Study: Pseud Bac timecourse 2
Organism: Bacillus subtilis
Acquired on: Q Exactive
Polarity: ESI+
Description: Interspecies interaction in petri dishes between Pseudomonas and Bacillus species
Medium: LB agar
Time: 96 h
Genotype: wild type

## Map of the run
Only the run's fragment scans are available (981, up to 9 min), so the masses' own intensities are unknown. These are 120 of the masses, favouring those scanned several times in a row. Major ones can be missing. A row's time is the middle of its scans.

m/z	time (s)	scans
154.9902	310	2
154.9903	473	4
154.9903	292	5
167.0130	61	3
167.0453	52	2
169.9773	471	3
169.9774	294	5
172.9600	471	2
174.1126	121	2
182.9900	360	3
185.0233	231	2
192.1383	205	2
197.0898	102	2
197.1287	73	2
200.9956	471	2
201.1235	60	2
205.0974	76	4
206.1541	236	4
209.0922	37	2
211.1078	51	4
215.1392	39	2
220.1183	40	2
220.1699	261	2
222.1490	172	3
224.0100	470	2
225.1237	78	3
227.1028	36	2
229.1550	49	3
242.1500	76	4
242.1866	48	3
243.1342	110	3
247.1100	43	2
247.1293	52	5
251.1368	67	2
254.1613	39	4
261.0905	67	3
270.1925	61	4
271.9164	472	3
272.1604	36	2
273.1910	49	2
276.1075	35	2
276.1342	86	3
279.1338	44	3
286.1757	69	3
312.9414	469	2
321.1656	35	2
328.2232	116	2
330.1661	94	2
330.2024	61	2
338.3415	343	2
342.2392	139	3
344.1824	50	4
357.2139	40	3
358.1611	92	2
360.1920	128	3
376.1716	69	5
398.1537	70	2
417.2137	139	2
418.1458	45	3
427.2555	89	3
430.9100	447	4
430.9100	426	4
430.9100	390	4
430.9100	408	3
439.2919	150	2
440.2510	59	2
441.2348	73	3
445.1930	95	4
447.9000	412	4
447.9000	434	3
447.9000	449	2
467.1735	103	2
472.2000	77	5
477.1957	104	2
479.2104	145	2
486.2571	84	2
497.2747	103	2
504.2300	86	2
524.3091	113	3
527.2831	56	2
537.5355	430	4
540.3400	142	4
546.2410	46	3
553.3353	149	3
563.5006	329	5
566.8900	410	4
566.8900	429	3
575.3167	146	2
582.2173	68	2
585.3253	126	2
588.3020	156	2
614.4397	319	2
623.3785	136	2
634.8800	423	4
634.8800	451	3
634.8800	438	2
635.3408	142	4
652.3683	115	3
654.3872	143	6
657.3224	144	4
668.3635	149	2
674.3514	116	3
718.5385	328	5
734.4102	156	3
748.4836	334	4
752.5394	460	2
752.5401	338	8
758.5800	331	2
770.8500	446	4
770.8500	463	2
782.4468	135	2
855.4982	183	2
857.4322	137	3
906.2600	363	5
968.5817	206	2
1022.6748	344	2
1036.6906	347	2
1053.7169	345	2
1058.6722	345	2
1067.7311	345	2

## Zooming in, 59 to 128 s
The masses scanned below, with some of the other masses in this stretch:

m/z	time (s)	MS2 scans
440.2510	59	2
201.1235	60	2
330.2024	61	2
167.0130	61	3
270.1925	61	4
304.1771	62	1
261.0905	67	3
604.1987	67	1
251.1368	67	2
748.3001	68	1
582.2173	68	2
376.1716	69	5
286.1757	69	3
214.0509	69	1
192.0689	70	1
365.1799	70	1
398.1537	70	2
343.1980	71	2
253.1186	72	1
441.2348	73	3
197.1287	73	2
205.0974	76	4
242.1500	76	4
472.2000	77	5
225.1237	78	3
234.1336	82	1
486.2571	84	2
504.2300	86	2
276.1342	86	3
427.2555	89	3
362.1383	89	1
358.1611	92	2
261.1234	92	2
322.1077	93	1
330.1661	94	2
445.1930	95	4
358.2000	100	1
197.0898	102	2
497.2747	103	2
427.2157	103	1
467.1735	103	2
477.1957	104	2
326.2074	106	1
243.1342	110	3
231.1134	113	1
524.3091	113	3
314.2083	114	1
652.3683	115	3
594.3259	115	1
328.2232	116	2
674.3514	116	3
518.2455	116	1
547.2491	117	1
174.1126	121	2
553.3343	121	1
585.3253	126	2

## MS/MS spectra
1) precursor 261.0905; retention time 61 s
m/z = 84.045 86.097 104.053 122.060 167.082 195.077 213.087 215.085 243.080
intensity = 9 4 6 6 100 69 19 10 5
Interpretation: Ion C10H17N2O4S+, likely [M+H]+ of C10H16N2O4S; structure open.
Peak assignments: 84.045 C4H6NO+ | 86.097 C5H12N+ | 104.053 C4H10NS+ | 122.060 C7H8NO+ | 167.082 C8H11N2O2+ | 195.077 C9H11N2O3+ | 213.087 C9H13N2O4+ | 215.085 C9H15N2O2S+ | 243.080 C10H15N2O3S+

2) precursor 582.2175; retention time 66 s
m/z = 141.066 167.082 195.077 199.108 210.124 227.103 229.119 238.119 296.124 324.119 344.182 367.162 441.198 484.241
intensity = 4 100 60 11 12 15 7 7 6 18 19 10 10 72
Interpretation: Ion C21H37N5O12P+, likely [M+H]+ of C21H36N5O12P; structure open.
Peak assignments: 141.066 C6H9N2O2+ | 167.082 C8H11N2O2+ | 195.077 C9H11N2O3+ | 199.108 C9H15N2O3+ | 210.124 C10H16N3O2+ | 227.103 C10H15N2O4+ | 229.119 C10H17N2O4+ | 238.119 C11H16N3O3+ | 296.124 C13H18N3O5+ | 324.119 C14H18N3O6+ | 344.182 C15H26N3O6+ | 441.198 C19H29N4O8+ | 484.241 C21H34N5O8+

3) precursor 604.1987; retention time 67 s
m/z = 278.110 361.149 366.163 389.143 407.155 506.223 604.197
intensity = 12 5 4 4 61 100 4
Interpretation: Appears at about the same time as scan 2, and the two masses fit one molecule, C21H36N5O12P, as [M+H]+ there and [M+Na]+ here. So this ion is probably C21H36N5NaO12P+.
Peak assignments: 506.223 C21H33N5NaO8+ | 604.197 precursor

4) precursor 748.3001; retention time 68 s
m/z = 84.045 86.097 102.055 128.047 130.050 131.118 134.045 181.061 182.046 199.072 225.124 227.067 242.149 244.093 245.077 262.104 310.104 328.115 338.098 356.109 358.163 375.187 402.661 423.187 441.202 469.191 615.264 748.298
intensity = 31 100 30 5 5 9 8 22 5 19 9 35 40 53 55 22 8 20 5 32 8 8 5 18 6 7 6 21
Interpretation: Fragments with one fitting formula: 130.050 C5H8NO3+, 102.055 C4H8NO2+, 86.097 C5H12N+, 84.045 C4H6NO+. Often a marker: 86.097 (leucine or isoleucine immonium), 84.045 (glutamate or glutamine fragment); isomers are possible.

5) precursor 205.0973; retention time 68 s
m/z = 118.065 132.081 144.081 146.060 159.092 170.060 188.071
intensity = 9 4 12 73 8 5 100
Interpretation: C11H12N2O2, seen as [M+H]+. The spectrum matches Tryptophan, NC(Cc1c[nH]c2ccccc12)C(=O)O (MSI level 2). Alternative with the same formula: O=C(O)CNCc1c[nH]c2ccccc12.
Peak assignments: 118.065 C8H8N+ | 132.081 C9H10N+ | 144.081 C10H10N+ | 146.060 C9H8NO+ | 159.092 C10H11N2+ | 170.060 C11H8NO+ | 188.071 C11H10NO2+

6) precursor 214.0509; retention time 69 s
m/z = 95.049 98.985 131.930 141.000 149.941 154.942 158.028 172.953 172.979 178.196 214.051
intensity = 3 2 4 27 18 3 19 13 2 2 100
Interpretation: Likely N-acetyl-dl-methionine, CSCCC(NC(C)=O)C(=O)O (C7H13NO3S, [M+Na]+). This ion alone may not settle the call.
Peak assignments: 95.049 C6H7O+ | 141.000 C6H5O2S+ | 158.028 C6H8NO2S+ | 214.051 precursor

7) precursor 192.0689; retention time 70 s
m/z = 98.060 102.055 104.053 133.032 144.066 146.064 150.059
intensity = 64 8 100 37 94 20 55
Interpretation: Comes out with scan 6, and the two masses fit one molecule, C7H13NO3S, as [M+Na]+ there and [M+H]+ here. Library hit: N-acetyl-dl-methionine; C7H13NO3S; [M+H]+; CSCCC(NC(C)=O)C(=O)O. The spectrum does not separate it from CCCC(=O)NC(CS)C(=O)O.
Peak assignments: 98.060 C5H8NO+ | 102.055 C4H8NO2+ | 104.053 C4H10NS+ | 133.032 C5H9O2S+ | 144.066 C6H10NO3+ | 146.064 C6H12NOS+ | 150.059 C5H12NO2S+

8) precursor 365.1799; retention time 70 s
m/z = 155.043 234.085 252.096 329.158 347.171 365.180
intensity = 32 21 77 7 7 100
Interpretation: Ion C15H26N4NaO5+, likely [M+Na]+ of C15H26N4O5; structure open.
Peak assignments: 155.043 C4H8N2NaO3+ | 234.085 C9H13N3NaO3+ | 252.096 C9H15N3NaO4+ | 347.171 C15H24N4NaO4+ | 365.180 precursor

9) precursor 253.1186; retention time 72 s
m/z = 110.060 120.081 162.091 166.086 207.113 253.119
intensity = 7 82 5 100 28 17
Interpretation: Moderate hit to Ser-phe, NC(CO)C(=O)NC(Cc1ccccc1)C(=O)O; C12H16N2O4 as [M+H]+. The formula is firmer than the structure.
Peak assignments: 120.081 C8H10N+ | 162.091 C10H12NO+ | 166.086 C9H12NO2+ | 207.113 C11H15N2O2+ | 253.119 precursor

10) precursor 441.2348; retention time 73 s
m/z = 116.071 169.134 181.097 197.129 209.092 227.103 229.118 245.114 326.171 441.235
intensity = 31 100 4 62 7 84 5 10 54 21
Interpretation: Ion C20H33N4O7+, likely [M+H]+ of C20H32N4O7; structure open.
Candidates for C20H32N4O7 [M+H]+, with the chance of each: CC(C)C(NC(=O)C1CCCN1)C(=O)NC(CCC(=O)O)C(=O)N1CCCC1C(=O)O (in silico) (0.22) | something else (0.78)
Peak assignments: 116.071 C5H10NO2+ | 169.134 C9H17N2O+ | 181.097 C9H13N2O2+ | 197.129 C10H17N2O2+ | 209.092 C10H13N2O3+ | 227.103 C10H15N2O4+ | 229.118 C10H17N2O4+ | 245.114 C10H17N2O5+ | 326.171 C15H24N3O5+ | 441.235 precursor

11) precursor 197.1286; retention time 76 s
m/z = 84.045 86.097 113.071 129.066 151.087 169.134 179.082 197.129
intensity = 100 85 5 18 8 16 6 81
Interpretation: The ion is C10H17N2O2+.
Candidates, with the chance of each: N-(2-hydroxy-3-methylbutyl)-5-oxopyrrolidine-2-carboxamide, CC(C)C(O)CNC(=O)C1CCC(=O)N1 as [M+H-H2O]+ (0.06) | Fasoracetam, O=C1CCC(C(=O)N2CCCCC2)N1 as [M+H]+ (0.06) | N-(3-hydroxypentyl)-5-oxopyrrolidine-2-carboxamide, CCC(O)CCNC(=O)C1CCC(=O)N1 as [M+H-H2O]+ (0.03) | something else (0.85)
Peak assignments: 84.045 C4H6NO+ | 86.097 C5H12N+ | 113.071 C5H9N2O+ | 129.066 C5H9N2O2+ | 151.087 C8H11N2O+ | 169.134 C9H17N2O+ | 197.129 precursor

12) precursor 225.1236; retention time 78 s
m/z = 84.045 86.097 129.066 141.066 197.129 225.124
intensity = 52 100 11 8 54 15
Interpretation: The ion is C11H17N2O3+. Class: Carboxylic acids and derivatives.
Peak assignments: 84.045 C4H6NO+ | 86.097 C5H12N+ | 129.066 C5H9N2O2+ | 141.066 C6H9N2O2+ | 197.129 C10H17N2O2+ | 225.124 precursor

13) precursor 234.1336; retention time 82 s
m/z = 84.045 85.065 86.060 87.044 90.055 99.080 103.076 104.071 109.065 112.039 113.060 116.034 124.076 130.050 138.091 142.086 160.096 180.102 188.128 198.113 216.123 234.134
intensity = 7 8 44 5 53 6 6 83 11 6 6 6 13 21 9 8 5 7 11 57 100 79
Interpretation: Tentatively Hopantenic acid, CC(C)(CO)C(O)C(=O)NCCCC(=O)O or a related isomer (C10H19NO5, [M+H]+).
Candidates for C10H19NO5 [M+H]+, with the chance of each: Hopantenic acid, CC(C)(CO)C(O)C(=O)NCCCC(=O)O (0.35) | CC(CNC(=O)C(O)C(C)(C)CO)C(=O)O (0.29) | CC(CC(=O)O)NC(=O)C(O)C(C)(C)CO (0.03) | something else (0.33)
Peak assignments: 84.045 C4H6NO+ | 85.065 C5H9O+ | 86.060 C4H8NO+ | 87.044 C4H7O2+ | 90.055 C3H8NO2+ | 99.080 C6H11O+ | 103.076 C5H11O2+ | 104.071 C4H10NO2+ | 109.065 C7H9O+ | 112.039 C5H6NO2+ | 113.060 C6H9O2+ | 116.034 C4H6NO3+ | 124.076 C7H10NO+ | 130.050 C5H8NO3+ | 138.091 C8H12NO+ | 142.086 C7H12NO2+ | 160.096 C7H14NO3+ | 180.102 C10H14NO2+ | 188.128 C9H18NO3+ | 198.113 C10H16NO3+ | 216.123 C10H18NO4+ | 234.134 precursor

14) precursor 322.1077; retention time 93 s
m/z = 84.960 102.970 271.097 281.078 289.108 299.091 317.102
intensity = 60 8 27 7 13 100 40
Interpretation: Reads as calcium adduct ion (CaC13H20N3O4+).

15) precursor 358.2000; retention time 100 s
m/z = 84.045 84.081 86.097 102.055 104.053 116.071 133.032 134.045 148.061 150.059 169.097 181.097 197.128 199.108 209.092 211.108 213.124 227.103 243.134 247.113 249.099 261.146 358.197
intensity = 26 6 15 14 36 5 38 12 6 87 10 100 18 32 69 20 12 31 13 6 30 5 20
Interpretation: Fragments with one fitting formula: 169.097 C8H13N2O2+, 102.055 C4H8NO2+, 86.097 C5H12N+, 84.081 C5H10N+, 84.045 C4H6NO+. Often a marker: 84.045 (glutamate or glutamine fragment); isomers are possible.

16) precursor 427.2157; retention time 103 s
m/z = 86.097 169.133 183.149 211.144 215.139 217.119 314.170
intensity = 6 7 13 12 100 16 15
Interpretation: Candidate ion formulas, none certain: C17H32N4NaO7+ 0.09. Fragments with one fitting formula: 86.097 C5H12N+.

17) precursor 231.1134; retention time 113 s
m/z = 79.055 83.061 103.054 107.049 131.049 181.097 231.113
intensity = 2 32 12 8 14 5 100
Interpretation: Ion formula probably C13H15N2O2+. A better scan would help confirm this.
Candidates for C13H14N2O2 [M+H]+, with the chance of each: 2-(4-methylimidazol-1-yl)-3-phenylpropanoic acid, Cc1cn(C(Cc2ccccc2)C(=O)O)cn1 (0.33) | 2-(5-methylimidazol-1-yl)-3-phenylpropanoic acid, Cc1cncn1C(Cc1ccccc1)C(=O)O (0.09) | 2-(2-methylimidazol-1-yl)-3-phenylpropanoic acid, Cc1nccn1C(Cc1ccccc1)C(=O)O (0.05) | something else (0.53)
Peak assignments: 79.055 C6H7+ | 83.061 C4H7N2+ | 103.054 C8H7+ | 107.049 C7H7O+ | 131.049 C9H7O+ | 181.097 C9H13N2O2+ | 231.113 precursor

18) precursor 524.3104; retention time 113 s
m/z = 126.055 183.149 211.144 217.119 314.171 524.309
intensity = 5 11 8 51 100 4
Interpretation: Ion C25H42N5O7+, likely [M+H]+ of C25H41N5O7; structure open.
Candidates for C25H41N5O7 [M+H]+, with the chance of each: CCC(C)C(NC(=O)C1CCCN1)C(=O)N1CCCC1C(=O)N1CCCC1C(=O)NC(C(=O)O)C(C)O (in silico) (0.16) | CC(C)CC(NC(=O)C1CCCN1)C(=O)N1CCCC1C(=O)N1CCCC1C(=O)NC(C(=O)O)C(C)O (in silico) (0.08) | something else (0.76)
Peak assignments: 126.055 C6H8NO2+ | 183.149 C10H19N2O+ | 211.144 C11H19N2O2+ | 217.119 C9H17N2O4+ | 314.171 C14H24N3O5+ | 524.309 precursor

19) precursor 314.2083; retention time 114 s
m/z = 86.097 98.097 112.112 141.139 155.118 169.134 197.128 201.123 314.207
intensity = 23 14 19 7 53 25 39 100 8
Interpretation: Ion C15H28N3O4+, likely [M+H]+ of C15H27N3O4; structure open.
Peak assignments: 86.097 C5H12N+ | 98.097 C6H12N+ | 112.112 C7H14N+ | 141.139 C8H17N2+ | 155.118 C8H15N2O+ | 169.134 C9H17N2O+ | 197.128 C10H17N2O2+ | 201.123 C9H17N2O3+ | 314.207 precursor

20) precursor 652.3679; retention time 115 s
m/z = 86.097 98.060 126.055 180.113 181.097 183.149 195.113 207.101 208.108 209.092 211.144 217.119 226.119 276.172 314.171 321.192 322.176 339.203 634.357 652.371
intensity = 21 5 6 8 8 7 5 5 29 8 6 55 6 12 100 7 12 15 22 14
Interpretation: Ion C30H50N7O9+, likely [M+H]+ of C30H49N7O9; structure open.
Candidates for C30H49N7O9 [M+H]+, with the chance of each: CC(C)CC(NC(=O)C1CCCN1C(=O)C(N)CCC(N)=O)C(=O)N1CCCC1C(=O)N1CCCC1C(=O)NC(C(=O)O)C(C)O (in silico) (0.16) | something else (0.84)
Peak assignments: 86.097 C5H12N+ | 98.060 C5H8NO+ | 126.055 C6H8NO2+ | 180.113 C9H14N3O+ | 181.097 C9H13N2O2+ | 183.149 C10H19N2O+ | 195.113 C10H15N2O2+ | 208.108 C10H14N3O2+ | 209.092 C10H13N2O3+ | 211.144 C11H19N2O2+ | 217.119 C9H17N2O4+ | 226.119 C10H16N3O3+ | 314.171 C14H24N3O5+ | 322.176 C16H24N3O4+ | 634.357 C30H48N7O8+ | 652.371 precursor

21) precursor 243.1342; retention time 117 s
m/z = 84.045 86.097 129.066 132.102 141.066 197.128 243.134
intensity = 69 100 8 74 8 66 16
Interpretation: The ion is C11H19N2O4+. Class: Carboxylic acids and derivatives. May be an in-source fragment.
Peak assignments: 84.045 C4H6NO+ | 86.097 C5H12N+ | 129.066 C5H9N2O2+ | 132.102 C6H14NO2+ | 141.066 C6H9N2O2+ | 197.128 C10H17N2O2+ | 243.134 precursor

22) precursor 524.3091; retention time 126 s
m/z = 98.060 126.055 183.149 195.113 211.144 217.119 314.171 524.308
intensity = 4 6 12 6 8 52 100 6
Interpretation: Ion C25H42N5O7+, likely [M+H]+ of C25H41N5O7; structure open. Class: Polypeptides.
Candidates for C25H41N5O7 [M+H]+, with the chance of each: CCC(C)C(NC(=O)C1CCCN1)C(=O)N1CCCC1C(=O)N1CCCC1C(=O)NC(C(=O)O)C(C)O (in silico) (0.16) | CC(C)CC(NC(=O)C1CCCN1)C(=O)N1CCCC1C(=O)N1CCCC1C(=O)NC(C(=O)O)C(C)O (in silico) (0.08) | something else (0.76)
Peak assignments: 98.060 C5H8NO+ | 126.055 C6H8NO2+ | 183.149 C10H19N2O+ | 195.113 C10H15N2O2+ | 211.144 C11H19N2O2+ | 217.119 C9H17N2O4+ | 314.171 C14H24N3O5+ | 524.308 precursor

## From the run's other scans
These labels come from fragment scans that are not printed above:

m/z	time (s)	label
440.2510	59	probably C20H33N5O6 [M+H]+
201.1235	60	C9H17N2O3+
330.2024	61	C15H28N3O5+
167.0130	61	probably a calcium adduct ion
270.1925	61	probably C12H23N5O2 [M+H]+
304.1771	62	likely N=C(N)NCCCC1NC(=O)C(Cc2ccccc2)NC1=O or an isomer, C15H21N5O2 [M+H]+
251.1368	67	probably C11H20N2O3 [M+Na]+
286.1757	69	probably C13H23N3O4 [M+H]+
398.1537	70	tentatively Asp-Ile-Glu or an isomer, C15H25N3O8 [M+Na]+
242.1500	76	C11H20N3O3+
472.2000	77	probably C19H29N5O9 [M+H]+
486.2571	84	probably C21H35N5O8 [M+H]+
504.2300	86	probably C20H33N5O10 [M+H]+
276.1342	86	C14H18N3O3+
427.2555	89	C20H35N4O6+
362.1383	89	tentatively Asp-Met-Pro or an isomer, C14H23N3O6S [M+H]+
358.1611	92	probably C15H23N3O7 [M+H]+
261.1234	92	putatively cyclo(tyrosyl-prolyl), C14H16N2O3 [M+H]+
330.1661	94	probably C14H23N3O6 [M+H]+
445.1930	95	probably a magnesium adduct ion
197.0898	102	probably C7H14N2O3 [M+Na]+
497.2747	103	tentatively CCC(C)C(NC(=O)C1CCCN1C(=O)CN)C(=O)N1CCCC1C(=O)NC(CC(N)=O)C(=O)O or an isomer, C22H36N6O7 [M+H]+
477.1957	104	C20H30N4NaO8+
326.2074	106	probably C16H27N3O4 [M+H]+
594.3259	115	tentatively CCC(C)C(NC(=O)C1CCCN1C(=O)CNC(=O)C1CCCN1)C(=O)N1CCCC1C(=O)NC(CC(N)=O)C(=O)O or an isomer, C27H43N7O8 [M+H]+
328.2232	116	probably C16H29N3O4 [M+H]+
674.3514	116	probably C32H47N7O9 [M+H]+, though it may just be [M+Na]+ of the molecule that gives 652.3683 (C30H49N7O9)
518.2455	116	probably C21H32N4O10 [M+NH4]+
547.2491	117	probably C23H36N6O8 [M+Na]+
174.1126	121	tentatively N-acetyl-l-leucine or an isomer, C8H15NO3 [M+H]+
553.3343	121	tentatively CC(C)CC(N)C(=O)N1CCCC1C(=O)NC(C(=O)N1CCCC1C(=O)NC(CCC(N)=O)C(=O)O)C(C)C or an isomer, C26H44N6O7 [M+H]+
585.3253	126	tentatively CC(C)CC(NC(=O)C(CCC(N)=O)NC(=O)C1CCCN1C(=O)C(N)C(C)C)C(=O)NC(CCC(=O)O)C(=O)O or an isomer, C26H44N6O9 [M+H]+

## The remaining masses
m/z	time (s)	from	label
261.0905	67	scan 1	probably C10H16N2O4S [M+H]+
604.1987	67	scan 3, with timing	probably [M+Na]+ of the molecule that gives 582.2173 (C21H36N5O12P)
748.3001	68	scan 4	unknown
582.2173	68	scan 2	probably C21H36N5O12P [M+H]+
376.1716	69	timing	probably [M+H]+ of the molecule that gives 398.1537 (tentatively Asp-Ile-Glu or an isomer)
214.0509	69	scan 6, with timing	probably [M+Na]+ of the molecule that gives 192.0689 (putatively N-acetyl-dl-methionine or an isomer)
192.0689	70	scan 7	putatively N-acetyl-dl-methionine or an isomer, C7H13NO3S [M+H]+
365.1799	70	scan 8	probably C15H26N4O5 [M+Na]+
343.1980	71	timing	probably [M+H]+ of the molecule that gives 365.1799 (C15H26N4O5)
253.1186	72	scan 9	tentatively Ser-phe or an isomer, C12H16N2O4 [M+H]+
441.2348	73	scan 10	probably C20H32N4O7 [M+H]+
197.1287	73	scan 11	C10H17N2O2+
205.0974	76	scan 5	putatively Tryptophan or an isomer, C11H12N2O2 [M+H]+
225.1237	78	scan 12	C11H17N2O3+
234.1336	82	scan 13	tentatively Hopantenic acid or an isomer, C10H19NO5 [M+H]+
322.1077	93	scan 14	probably a calcium adduct ion
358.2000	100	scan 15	unknown
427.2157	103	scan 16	unknown
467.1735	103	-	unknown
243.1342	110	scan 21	C11H19N2O4+
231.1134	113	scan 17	tentatively C13H15N2O2+
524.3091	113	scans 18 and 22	probably C25H41N5O7 [M+H]+
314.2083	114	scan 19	probably C15H27N3O4 [M+H]+
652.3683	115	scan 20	probably C30H49N7O9 [M+H]+

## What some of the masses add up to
- At 68 s, 2 masses probably come from one molecule, C21H36N5O12P: 582.2173 [M+H]+ and 604.1987 [M+Na]+.
- At 70 s, 2 masses probably come from one molecule, putatively N-acetyl-dl-methionine or an isomer (C7H13NO3S): 192.0689 [M+H]+ and 214.0509 [M+Na]+.
- At 70 s, 2 masses probably come from one molecule, C15H26N4O5: 365.1799 [M+Na]+ and 343.1980 [M+H]+.
- At 70 s, 2 masses probably come from one molecule, tentatively Asp-Ile-Glu or an isomer (C15H25N3O8): 398.1537 [M+Na]+ and 376.1716 [M+H]+.